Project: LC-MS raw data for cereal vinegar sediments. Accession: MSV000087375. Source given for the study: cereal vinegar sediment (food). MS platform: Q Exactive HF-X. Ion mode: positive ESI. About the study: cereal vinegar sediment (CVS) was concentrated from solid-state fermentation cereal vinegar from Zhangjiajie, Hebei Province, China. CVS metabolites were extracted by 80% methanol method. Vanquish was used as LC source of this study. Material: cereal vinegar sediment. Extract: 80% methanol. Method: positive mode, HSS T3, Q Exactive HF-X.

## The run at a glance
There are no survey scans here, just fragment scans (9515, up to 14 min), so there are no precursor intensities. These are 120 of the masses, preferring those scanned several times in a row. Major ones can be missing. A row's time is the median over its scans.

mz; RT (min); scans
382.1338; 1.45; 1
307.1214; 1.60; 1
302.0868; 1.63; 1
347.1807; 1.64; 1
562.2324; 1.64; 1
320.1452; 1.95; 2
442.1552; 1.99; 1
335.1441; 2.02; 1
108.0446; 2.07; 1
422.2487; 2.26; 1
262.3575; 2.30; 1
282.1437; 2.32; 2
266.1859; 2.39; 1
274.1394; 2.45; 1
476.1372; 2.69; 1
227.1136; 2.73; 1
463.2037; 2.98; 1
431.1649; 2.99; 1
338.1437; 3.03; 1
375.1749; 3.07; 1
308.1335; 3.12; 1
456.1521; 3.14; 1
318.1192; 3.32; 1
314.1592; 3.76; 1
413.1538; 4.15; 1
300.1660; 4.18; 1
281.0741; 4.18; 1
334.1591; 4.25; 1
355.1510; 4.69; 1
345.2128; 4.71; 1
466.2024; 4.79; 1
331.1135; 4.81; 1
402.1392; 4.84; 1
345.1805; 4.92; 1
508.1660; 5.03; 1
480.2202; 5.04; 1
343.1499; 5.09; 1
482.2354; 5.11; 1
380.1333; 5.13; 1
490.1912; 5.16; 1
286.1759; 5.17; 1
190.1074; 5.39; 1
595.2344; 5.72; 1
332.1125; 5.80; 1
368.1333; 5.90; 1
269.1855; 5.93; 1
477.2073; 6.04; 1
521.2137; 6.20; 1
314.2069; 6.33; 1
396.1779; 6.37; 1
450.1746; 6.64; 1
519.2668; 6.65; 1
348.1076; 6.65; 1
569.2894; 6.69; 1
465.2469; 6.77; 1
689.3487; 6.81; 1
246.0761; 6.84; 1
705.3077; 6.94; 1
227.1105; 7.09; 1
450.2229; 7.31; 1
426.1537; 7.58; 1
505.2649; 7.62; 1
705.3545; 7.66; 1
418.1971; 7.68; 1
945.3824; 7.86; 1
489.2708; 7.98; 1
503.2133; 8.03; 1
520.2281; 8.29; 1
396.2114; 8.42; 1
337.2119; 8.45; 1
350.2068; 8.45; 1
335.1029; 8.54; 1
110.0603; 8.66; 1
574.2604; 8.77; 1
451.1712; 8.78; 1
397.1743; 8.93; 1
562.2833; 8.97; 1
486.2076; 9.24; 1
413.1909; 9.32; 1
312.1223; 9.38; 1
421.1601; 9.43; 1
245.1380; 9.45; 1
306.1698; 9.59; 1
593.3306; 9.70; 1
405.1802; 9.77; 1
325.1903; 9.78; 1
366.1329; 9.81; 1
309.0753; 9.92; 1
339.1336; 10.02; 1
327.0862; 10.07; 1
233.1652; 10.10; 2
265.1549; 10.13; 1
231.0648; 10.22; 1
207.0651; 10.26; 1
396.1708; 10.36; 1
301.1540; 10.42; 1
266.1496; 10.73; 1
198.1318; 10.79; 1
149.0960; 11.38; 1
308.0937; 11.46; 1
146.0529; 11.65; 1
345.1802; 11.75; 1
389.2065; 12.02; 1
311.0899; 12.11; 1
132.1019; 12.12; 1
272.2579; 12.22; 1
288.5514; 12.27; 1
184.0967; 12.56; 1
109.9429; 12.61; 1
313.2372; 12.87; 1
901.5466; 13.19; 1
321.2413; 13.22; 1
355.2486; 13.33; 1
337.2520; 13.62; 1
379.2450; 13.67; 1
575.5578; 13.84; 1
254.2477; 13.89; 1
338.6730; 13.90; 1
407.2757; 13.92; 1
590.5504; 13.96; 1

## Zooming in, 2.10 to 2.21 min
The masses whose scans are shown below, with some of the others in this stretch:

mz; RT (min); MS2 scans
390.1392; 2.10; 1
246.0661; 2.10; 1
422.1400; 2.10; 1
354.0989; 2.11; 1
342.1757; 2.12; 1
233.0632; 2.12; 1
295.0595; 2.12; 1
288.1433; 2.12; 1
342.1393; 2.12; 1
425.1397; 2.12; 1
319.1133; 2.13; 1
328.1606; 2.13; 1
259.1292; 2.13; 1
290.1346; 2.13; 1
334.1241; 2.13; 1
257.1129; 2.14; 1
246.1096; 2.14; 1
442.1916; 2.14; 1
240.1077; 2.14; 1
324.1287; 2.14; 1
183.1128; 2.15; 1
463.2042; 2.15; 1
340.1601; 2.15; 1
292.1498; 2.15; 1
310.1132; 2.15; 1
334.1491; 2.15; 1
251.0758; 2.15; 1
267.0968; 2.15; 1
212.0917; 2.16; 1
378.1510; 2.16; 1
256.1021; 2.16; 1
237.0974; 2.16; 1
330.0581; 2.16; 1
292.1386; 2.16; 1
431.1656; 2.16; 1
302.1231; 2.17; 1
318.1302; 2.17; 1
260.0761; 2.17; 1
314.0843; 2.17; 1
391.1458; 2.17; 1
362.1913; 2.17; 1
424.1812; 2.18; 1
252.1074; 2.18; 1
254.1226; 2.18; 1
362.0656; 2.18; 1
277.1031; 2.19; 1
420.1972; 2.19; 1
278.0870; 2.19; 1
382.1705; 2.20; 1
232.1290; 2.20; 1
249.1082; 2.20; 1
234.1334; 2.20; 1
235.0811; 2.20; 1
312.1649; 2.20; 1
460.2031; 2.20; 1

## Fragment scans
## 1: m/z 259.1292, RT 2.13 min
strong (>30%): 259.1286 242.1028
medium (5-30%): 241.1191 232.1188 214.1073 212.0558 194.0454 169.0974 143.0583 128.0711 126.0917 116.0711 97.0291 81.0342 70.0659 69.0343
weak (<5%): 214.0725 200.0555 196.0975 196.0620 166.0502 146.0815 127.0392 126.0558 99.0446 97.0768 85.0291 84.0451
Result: Ion formula C11H19N2O5+; adduct and structure open.
Annotated peaks: 69.0343 C4H5O+; 70.0659 C4H8N+; 81.0342 C5H5O+; 84.0451 C4H6NO+; 85.0291 C4H5O2+; 97.0291 C5H5O2+; 97.0768 C5H9N2+; 116.0711 C5H10NO2+; 126.0558 C6H8NO2+; 126.0917 C7H12NO+; 128.0711 C6H10NO2+; 146.0815 C6H12NO3+; 169.0974 C8H13N2O2+ (C3H6O3 lost); 196.0620 C9H10NO4+; 196.0975 C10H14NO3+ (CH5NO2 lost); 200.0555 C8H10NO5+ (C3H9N lost); 214.0725 C9H12NO5+ (C2H7N lost); 232.1188 C10H18NO5+ (HCN lost); 241.1191 C11H17N2O4+ (H2O lost); 242.1028 C11H16NO5+ (NH3 lost); 259.1286 C11H19N2O5+ precursor

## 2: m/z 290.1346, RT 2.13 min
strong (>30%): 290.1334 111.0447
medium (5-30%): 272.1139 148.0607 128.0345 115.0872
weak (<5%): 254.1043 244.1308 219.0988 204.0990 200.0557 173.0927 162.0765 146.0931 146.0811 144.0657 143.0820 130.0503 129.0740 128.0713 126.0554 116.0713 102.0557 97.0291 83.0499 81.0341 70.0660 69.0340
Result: Losses from the precursor: CH2O2 to 244.1308. By mass alone: 146.0931 C5H12N3O2+, 144.0657 C6H10NO3+, 143.0820 C6H11N2O2+, 130.0503 C5H8NO3+, 128.0713 C6H10NO2+, 128.0345 C5H6NO3+, 126.0554 C6H8NO2+, 116.0713 C5H10NO2+, 115.0872 C5H11N2O+, 111.0447 C6H7O2+, 102.0557 C4H8NO2+, 97.0291 C5H5O2+, 83.0499 C5H7O+, 70.0660 C4H8N+.

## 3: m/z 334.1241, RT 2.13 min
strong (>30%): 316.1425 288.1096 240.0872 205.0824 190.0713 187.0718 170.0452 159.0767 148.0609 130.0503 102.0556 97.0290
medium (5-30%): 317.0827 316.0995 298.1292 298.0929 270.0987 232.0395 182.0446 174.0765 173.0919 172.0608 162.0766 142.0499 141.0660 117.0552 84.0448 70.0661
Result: Likely formula C12H19N3O8 ([M+H]+, ion C12H20N3O8+).
Annotated peaks: 70.0661 C4H8N+; 84.0448 C4H6NO+; 97.0290 C5H5O2+; 102.0556 C4H8NO2+; 117.0552 C5H9O3+; 130.0503 C5H8NO3+; 141.0660 C6H9N2O2+; 142.0499 C6H8NO3+; 148.0609 C5H10NO4+; 159.0767 C6H11N2O3+; 162.0766 C6H12NO4+; 170.0452 C7H8NO4+; 172.0608 C7H10NO4+; 173.0919 C7H13N2O3+; 174.0765 C7H12NO4+; 187.0718 C7H11N2O4+; 190.0713 C7H12NO5+; 205.0824 C7H13N2O5+; 240.0872 C11H14NO5+ (CH6N2O3 lost)

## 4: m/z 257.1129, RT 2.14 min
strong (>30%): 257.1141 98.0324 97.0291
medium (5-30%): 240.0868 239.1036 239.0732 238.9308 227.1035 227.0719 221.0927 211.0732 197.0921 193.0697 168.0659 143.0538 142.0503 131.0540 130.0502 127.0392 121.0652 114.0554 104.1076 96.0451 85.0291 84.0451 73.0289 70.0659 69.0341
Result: Ion formula C11H17N2O5+; adduct and structure open.
Annotated peaks: 69.0341 C4H5O+; 70.0659 C4H8N+; 73.0289 C3H5O2+; 84.0451 C4H6NO+; 85.0291 C4H5O2+; 96.0451 C5H6NO+; 97.0291 C5H5O2+; 104.1076 C5H14NO+; 114.0554 C5H8NO2+; 121.0652 C8H9O+; 127.0392 C6H7O3+; 130.0502 C5H8NO3+; 142.0503 C6H8NO3+; 168.0659 C8H10NO3+ (C3H7NO2 lost); 197.0921 C9H13N2O3+ (C2H4O2 lost); 211.0732 C9H11N2O4+ (C2H6O lost); 221.0927 C11H13N2O3+ (2 H2O lost); 227.1035 C10H15N2O4+ (CH2O lost); 239.1036 C11H15N2O4+ (H2O lost); 240.0868 C11H14NO5+ (NH3 lost); 257.1141 C11H17N2O5+ precursor

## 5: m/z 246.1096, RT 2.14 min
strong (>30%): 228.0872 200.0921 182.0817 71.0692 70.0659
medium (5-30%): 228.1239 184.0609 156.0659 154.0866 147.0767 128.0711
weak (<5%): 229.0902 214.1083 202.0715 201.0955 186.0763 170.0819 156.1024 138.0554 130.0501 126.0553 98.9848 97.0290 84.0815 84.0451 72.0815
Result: Ion formula C12H17NNaO3+; adduct and structure open. This ion alone may not settle the call.

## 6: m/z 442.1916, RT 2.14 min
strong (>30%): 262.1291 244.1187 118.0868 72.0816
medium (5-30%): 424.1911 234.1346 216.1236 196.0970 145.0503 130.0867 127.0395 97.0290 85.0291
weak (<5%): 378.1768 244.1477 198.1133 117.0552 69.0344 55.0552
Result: Likely formula C17H31NO12 ([M+H]+, ion C17H32NO12+).
Annotated peaks: 72.0816 C4H10N+; 85.0291 C4H5O2+; 97.0290 C5H5O2+; 118.0868 C5H12NO2+; 127.0395 C6H7O3+; 130.0867 C6H12NO2+; 145.0503 C6H9O4+; 196.0970 C10H14NO3+; 216.1236 C10H18NO4+; 234.1346 C10H20NO5+; 244.1187 C11H18NO5+; 262.1291 C11H20NO6+; 378.1768 C16H28NO9+ (CH2O2 + H2O lost)

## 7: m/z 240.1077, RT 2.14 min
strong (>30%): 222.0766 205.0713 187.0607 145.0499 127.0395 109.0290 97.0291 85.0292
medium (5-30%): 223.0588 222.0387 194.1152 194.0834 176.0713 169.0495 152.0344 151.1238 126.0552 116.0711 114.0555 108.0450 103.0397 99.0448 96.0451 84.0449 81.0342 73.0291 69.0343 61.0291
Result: Likely formula C8H14O7 ([M+NH4]+, ion C8H18NO7+).
Annotated peaks: 61.0291 C2H5O2+; 69.0343 C4H5O+; 73.0291 C3H5O2+; 81.0342 C5H5O+; 85.0292 C4H5O2+; 97.0291 C5H5O2+; 99.0448 C5H7O2+; 103.0397 C4H7O3+; 109.0290 C6H5O2+; 127.0395 C6H7O3+; 145.0499 C6H9O4+; 152.0344 C7H6NO3+; 169.0495 C8H9O4+; 187.0607 C8H11O5+ (2 H2O + NH3 lost); 205.0713 C8H13O6+ (H2O + NH3 lost)

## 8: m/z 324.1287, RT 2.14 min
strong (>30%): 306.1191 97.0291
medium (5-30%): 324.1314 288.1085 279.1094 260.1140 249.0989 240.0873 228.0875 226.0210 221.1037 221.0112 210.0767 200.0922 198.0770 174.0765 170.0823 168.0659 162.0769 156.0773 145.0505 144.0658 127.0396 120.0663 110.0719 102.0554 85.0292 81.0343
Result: Likely formula C12H21NO9 ([M+H]+, ion C12H22NO9+).
Annotated peaks: 81.0343 C5H5O+; 85.0292 C4H5O2+; 97.0291 C5H5O2+; 102.0554 C4H8NO2+; 120.0663 C4H10NO3+; 127.0396 C6H7O3+; 144.0658 C6H10NO3+; 145.0505 C6H9O4+; 162.0769 C6H12NO4+; 168.0659 C8H10NO3+; 170.0823 C8H12NO3+; 174.0765 C7H12NO4+; 198.0770 C9H12NO4+; 200.0922 C9H14NO4+; 210.0767 C10H12NO4+; 221.1037 C9H17O6+; 226.0210 C5H8NO9+ (C7H14 lost); 228.0875 C10H14NO5+; 240.0873 C11H14NO5+; 249.0989 C10H17O7+ (C2H5NO2 lost); 260.1140 C11H18NO6+ (CH2O2 + H2O lost); 279.1094 C11H19O8+ (CH3NO lost); 288.1085 C12H18NO7+ (2 H2O lost); 306.1191 C12H20NO8+ (H2O lost); 324.1314 C12H22NO9+ precursor

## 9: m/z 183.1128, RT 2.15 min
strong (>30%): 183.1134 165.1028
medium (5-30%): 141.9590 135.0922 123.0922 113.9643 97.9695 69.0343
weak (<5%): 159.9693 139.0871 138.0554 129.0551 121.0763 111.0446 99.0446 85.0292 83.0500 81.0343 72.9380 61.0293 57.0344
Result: Ion formula C9H15N2O2+; adduct and structure open.
Annotated peaks: 69.0343 C4H5O+; 83.0500 C5H7O+; 123.0922 C7H11N2+ (C2H4O2 lost); 135.0922 C8H11N2+ (CH4O2 lost); 139.0871 C7H11N2O+ (C2H4O lost); 165.1028 C9H13N2O+ (H2O lost); 183.1134 C9H15N2O2+ precursor

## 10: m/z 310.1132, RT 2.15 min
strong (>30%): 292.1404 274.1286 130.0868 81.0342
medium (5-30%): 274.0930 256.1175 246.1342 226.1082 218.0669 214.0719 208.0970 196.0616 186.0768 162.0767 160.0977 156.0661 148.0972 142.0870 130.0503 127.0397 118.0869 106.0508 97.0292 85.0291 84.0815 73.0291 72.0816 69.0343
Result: Likely formula C11H19NO9 ([M+H]+, ion C11H20NO9+).
Annotated peaks: 69.0343 C4H5O+; 72.0816 C4H10N+; 73.0291 C3H5O2+; 81.0342 C5H5O+; 84.0815 C5H10N+; 85.0291 C4H5O2+; 97.0292 C5H5O2+; 106.0508 C3H8NO3+; 118.0869 C5H12NO2+; 127.0397 C6H7O3+; 130.0503 C5H8NO3+; 130.0868 C6H12NO2+; 142.0870 C7H12NO2+; 148.0972 C6H14NO3+; 156.0661 C7H10NO3+; 160.0977 C7H14NO3+; 162.0767 C6H12NO4+; 186.0768 C8H12NO4+; 196.0616 C9H10NO4+; 214.0719 C9H12NO5+; 218.0669 C8H12NO6+ (C3H8O3 lost); 274.0930 C11H16NO7+ (2 H2O lost)

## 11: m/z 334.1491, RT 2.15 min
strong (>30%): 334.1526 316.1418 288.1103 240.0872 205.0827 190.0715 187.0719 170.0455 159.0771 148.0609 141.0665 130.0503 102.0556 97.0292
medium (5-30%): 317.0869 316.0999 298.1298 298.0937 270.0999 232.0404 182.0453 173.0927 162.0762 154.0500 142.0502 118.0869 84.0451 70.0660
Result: Best ion formula, uncertain: C14H24NO8+.
Possible structures for C14H23NO8 [M+H]+ (probability): C=C(C)C(=O)OCCOC1OC(CO)C(O)C(O)C1NC(C)=O 7%; CC(=O)NC1C(O)OC(CO)C(O)C1OC(C=C(C)C)C(=O)O 3%; not listed 90%
Annotated peaks: 70.0660 C4H8N+; 84.0451 C4H6NO+; 97.0292 C5H5O2+; 102.0556 C4H8NO2+; 118.0869 C5H12NO2+; 130.0503 C5H8NO3+; 142.0502 C6H8NO3+; 148.0609 C5H10NO4+; 154.0500 C7H8NO3+; 162.0762 C6H12NO4+; 170.0455 C7H8NO4+; 182.0453 C8H8NO4+; 190.0715 C7H12NO5+; 240.0872 C11H14NO5+; 298.1298 C14H20NO6+ (2 H2O lost); 334.1526 C14H24NO8+ precursor

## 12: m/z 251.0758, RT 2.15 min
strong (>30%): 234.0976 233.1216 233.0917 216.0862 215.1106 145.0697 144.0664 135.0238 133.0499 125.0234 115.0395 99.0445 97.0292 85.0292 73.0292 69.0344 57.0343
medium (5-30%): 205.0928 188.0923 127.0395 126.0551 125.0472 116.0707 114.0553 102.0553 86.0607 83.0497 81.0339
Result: By mass alone: 144.0664 C6H10NO3+, 127.0395 C6H7O3+, 116.0707 C5H10NO2+, 115.0395 C5H7O3+, 114.0553 C5H8NO2+, 102.0553 C4H8NO2+, 99.0445 C5H7O2+, 97.0292 C5H5O2+, 86.0607 C4H8NO+, 85.0292 C4H5O2+, 83.0497 C5H7O+, 81.0339 C5H5O+, 73.0292 C3H5O2+, 69.0344 C4H5O+, 57.0343 C3H5O+.

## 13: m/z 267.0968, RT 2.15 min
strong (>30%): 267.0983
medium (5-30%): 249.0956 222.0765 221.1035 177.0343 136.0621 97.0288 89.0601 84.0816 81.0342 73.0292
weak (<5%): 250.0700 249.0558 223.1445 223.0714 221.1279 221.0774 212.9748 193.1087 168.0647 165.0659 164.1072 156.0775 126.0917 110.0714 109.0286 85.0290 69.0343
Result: Losses from the precursor: CH3NO to 222.0765. Ranked ion formulas (unconfirmed): C12H15N2O5+, score 0.62. Top candidate: [M+H]+ of C12H14N2O5. Assuming C12H15N2O5+: assigned product ions: 223.0714 C10H11N2O4+, 222.0765 C11H12NO4+, 165.0659 C8H9N2O2+, 164.1072 C10H14NO+, 126.0917 C7H12NO+, 109.0286 C6H5O2+, 97.0288 C5H5O2+, 89.0601 C4H9O2+, 85.0290 C4H5O2+, 84.0816 C5H10N+, 81.0342 C5H5O+, 73.0292 C3H5O2+, 69.0343 C4H5O+.

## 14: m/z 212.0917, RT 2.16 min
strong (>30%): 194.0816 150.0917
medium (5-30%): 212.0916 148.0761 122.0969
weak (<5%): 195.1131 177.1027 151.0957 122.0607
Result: Ion formula C10H14NO4+; adduct and structure open.
Annotated peaks: 122.0969 C8H12N+ (C2H2O4 lost); 148.0761 C9H10NO+ (CH2O2 + H2O lost); 150.0917 C9H12NO+ (CH2O3 lost); 194.0816 C10H12NO3+ (H2O lost); 212.0916 C10H14NO4+ precursor

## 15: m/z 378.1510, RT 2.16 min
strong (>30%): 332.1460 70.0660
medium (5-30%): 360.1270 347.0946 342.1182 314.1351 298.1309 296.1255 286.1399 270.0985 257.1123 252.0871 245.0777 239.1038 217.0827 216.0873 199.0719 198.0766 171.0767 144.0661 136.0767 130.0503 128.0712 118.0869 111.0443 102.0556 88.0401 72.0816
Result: Likely formula C14H23N3O9 ([M+H]+, ion C14H24N3O9+).
Annotated peaks: 70.0660 C4H8N+; 72.0816 C4H10N+; 88.0401 C3H6NO2+; 102.0556 C4H8NO2+; 111.0443 C6H7O2+; 118.0869 C5H12NO2+; 128.0712 C6H10NO2+; 130.0503 C5H8NO3+; 136.0767 C8H10NO+; 144.0661 C6H10NO3+; 171.0767 C7H11N2O3+; 198.0766 C9H12NO4+; 199.0719 C8H11N2O4+; 216.0873 C9H14NO5+; 217.0827 C8H13N2O5+; 239.1038 C11H15N2O4+; 245.0777 C9H13N2O6+; 252.0871 C12H14NO5+; 270.0985 C12H16NO6+; 296.1255 C13H18N3O5+; 314.1351 C13H20N3O6+ (CH2O2 + H2O lost); 332.1460 C13H22N3O7+ (CH2O2 lost)

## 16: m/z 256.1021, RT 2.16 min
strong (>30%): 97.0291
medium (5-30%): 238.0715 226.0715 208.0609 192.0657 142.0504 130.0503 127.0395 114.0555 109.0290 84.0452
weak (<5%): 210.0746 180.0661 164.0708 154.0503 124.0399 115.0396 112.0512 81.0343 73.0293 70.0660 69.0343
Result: Ranked ion formulas (unconfirmed): C8H18NO8+, score 0.56. Assuming C8H18NO8+: fragments: 127.0395 C6H7O3+, 109.0290 C6H5O2+, 97.0291 C5H5O2+, 81.0343 C5H5O+.

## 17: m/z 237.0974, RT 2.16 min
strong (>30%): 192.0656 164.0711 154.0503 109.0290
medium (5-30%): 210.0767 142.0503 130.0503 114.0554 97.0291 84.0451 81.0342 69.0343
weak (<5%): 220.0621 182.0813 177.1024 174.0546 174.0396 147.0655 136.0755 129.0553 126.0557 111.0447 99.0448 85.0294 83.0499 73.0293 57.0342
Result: Best ion formula, uncertain: C9H17O7+. Much of the strong signal is not assigned to this ion.

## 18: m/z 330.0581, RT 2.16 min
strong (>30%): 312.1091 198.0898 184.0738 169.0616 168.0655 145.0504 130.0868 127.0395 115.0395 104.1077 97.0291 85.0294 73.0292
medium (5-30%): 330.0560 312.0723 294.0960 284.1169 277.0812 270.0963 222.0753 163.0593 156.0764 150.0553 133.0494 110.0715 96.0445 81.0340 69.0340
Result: By mass alone: 169.0616 C7H9N2O3+, 145.0504 C6H9O4+, 130.0868 C6H12NO2+, 127.0395 C6H7O3+, 115.0395 C5H7O3+, 110.0715 C5H8N3+, 104.1077 C5H14NO+, 97.0291 C5H5O2+, 96.0445 C5H6NO+, 85.0294 C4H5O2+, 81.0340 C5H5O+, 73.0292 C3H5O2+, 69.0340 C4H5O+. Commonly read as 110.0715 (histidine immonium), 104.1077 (choline), though other structures fit.

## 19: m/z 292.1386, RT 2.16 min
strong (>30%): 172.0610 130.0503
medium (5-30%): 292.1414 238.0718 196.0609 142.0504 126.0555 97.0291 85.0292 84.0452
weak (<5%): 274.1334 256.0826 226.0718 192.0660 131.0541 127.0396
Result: Ion formula C12H22NO7+; adduct and structure open.
Annotated peaks: 84.0452 C4H6NO+; 85.0292 C4H5O2+; 97.0291 C5H5O2+; 126.0555 C6H8NO2+; 130.0503 C5H8NO3+; 142.0504 C6H8NO3+; 172.0610 C7H10NO4+; 196.0609 C9H10NO4+; 226.0718 C10H12NO5+; 292.1414 C12H22NO7+ precursor

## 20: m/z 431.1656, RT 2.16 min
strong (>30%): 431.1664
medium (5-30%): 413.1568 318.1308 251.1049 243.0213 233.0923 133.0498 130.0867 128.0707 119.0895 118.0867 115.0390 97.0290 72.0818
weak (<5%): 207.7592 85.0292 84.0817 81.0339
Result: Best ion formula, uncertain: C18H27N2O10+. This ion alone may not settle the call.
Annotated peaks: 72.0818 C4H10N+; 81.0339 C5H5O+; 84.0817 C5H10N+; 85.0292 C4H5O2+; 97.0290 C5H5O2+; 115.0390 C5H7O3+; 118.0867 C5H12NO2+; 128.0707 C6H10NO2+; 130.0867 C6H12NO2+; 133.0498 C5H9O4+; 233.0923 C12H13N2O3+; 413.1568 C18H25N2O9+ (H2O lost); 431.1664 C18H27N2O10+ precursor

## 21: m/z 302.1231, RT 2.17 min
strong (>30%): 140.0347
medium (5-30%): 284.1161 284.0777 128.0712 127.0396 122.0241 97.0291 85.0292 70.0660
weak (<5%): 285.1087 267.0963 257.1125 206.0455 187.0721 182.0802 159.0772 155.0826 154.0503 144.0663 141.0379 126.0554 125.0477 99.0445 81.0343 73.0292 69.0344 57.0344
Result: Level 4: C13H19NO7 | [M+H]+.
Annotated peaks: 70.0660 C4H8N+; 85.0292 C4H5O2+; 97.0291 C5H5O2+; 122.0241 C6H4NO2+; 127.0396 C6H7O3+; 128.0712 C6H10NO2+; 140.0347 C6H6NO3+; 154.0503 C7H8NO3+

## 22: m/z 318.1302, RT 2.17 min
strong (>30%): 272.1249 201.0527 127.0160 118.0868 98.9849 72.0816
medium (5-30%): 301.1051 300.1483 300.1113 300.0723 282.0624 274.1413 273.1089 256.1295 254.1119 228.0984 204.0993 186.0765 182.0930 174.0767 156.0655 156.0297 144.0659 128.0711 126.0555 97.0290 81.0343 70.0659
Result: By mass alone: 156.0297 C6H6NO4+, 144.0659 C6H10NO3+, 128.0711 C6H10NO2+, 126.0555 C6H8NO2+, 118.0868 C5H12NO2+, 97.0290 C5H5O2+, 81.0343 C5H5O+, 72.0816 C4H10N+, 70.0659 C4H8N+.

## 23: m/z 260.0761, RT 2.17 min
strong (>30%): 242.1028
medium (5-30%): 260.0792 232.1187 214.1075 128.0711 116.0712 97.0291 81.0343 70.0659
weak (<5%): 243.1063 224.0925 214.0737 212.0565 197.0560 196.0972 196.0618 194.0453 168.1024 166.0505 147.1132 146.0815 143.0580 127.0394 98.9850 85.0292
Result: Ion formula C10H14NO7+; adduct and structure open. This ion alone may not settle the call.

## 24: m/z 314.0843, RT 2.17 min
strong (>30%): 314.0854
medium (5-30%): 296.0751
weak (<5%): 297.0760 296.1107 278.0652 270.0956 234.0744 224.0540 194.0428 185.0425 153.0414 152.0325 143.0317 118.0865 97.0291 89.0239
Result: Tentatively N-Fructosyl pyroglutamate, O=C(O)C1CCC(=O)N1CC1(O)OC(CO)C(O)C1O or a related isomer (C11H17NO8, [M+Na]+).
Possible structures for C11H17NO8 [M+Na]+ (probability): N-Fructosyl pyroglutamate, O=C(O)C1CCC(=O)N1CC1(O)OC(CO)C(O)C1O 18%; O=C(O)C1CCC(=O)N1CC1(O)OCC(O)C(O)C1O 9%; not listed 73%
Annotated peaks: 152.0325 C5H7NNaO3+; 185.0425 C6H10NaO5+; 194.0428 C7H9NNaO4+; 224.0540 C8H11NNaO5+ (C3H6O3 lost); 296.0751 C11H15NNaO7+ (H2O lost); 314.0854 C11H17NNaO8+ precursor

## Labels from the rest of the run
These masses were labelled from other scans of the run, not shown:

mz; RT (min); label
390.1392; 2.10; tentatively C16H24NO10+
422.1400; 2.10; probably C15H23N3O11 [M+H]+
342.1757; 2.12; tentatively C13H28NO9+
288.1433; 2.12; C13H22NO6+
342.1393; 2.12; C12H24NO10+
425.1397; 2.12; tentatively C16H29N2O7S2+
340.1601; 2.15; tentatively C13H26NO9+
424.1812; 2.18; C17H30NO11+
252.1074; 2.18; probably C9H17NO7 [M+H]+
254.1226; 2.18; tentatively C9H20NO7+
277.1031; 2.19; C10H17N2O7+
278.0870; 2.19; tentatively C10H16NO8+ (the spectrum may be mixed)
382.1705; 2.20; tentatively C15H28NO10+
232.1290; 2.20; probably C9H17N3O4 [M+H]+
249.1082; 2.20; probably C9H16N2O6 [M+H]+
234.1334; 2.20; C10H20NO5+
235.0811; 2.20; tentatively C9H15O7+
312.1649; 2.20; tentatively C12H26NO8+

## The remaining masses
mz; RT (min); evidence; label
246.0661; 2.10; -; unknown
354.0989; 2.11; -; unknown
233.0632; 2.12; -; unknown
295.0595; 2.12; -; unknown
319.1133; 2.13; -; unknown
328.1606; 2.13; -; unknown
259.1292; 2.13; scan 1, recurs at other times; C11H19N2O5+ (perhaps background, or a peak's tail)
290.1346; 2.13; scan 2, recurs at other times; unknown (perhaps background, or a peak's tail)
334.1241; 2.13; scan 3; probably C12H19N3O8 [M+H]+
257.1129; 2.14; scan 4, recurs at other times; C11H17N2O5+ (perhaps background, or a peak's tail)
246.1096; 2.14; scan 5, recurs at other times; probably C12H17NNaO3+ (perhaps background, or a peak's tail)
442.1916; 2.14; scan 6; probably C17H31NO12 [M+H]+
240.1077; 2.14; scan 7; probably C8H14O7 [M+NH4]+
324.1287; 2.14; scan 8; probably C12H21NO9 [M+H]+
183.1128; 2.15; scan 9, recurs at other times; C9H15N2O2+ (perhaps background, or a peak's tail)
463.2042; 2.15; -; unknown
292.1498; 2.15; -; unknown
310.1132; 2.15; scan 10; probably C11H19NO9 [M+H]+
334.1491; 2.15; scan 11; tentatively C14H24NO8+
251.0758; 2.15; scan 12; unknown
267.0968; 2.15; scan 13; unknown
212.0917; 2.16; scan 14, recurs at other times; C10H14NO4+ (perhaps background, or a peak's tail)
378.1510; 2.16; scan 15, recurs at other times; probably C14H23N3O9 [M+H]+ (perhaps background, or a peak's tail)
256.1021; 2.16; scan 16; unknown
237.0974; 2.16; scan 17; tentatively C9H17O7+ (the spectrum may be mixed)
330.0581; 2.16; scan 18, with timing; probably [M+K]+ of the molecule that gives 314.0843 (tentatively N-Fructosyl pyroglutamate or an isomer)
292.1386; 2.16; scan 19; C12H22NO7+
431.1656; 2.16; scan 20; tentatively C18H27N2O10+
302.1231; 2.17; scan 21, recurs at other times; probably C13H19NO7 [M+H]+ (perhaps background, or a peak's tail)
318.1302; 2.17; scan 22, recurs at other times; unknown (perhaps background, or a peak's tail)
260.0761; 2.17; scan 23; probably C10H14NO7+
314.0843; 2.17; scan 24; tentatively N-Fructosyl pyroglutamate or an isomer, C11H17NO8 [M+Na]+
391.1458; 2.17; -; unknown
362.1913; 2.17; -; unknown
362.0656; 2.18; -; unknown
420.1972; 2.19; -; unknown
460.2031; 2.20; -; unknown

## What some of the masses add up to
- At 2.17 min, 2 masses probably come from one molecule, tentatively N-Fructosyl pyroglutamate or an isomer (C11H17NO8): 314.0843 [M+Na]+ and 330.0581 [M+K]+.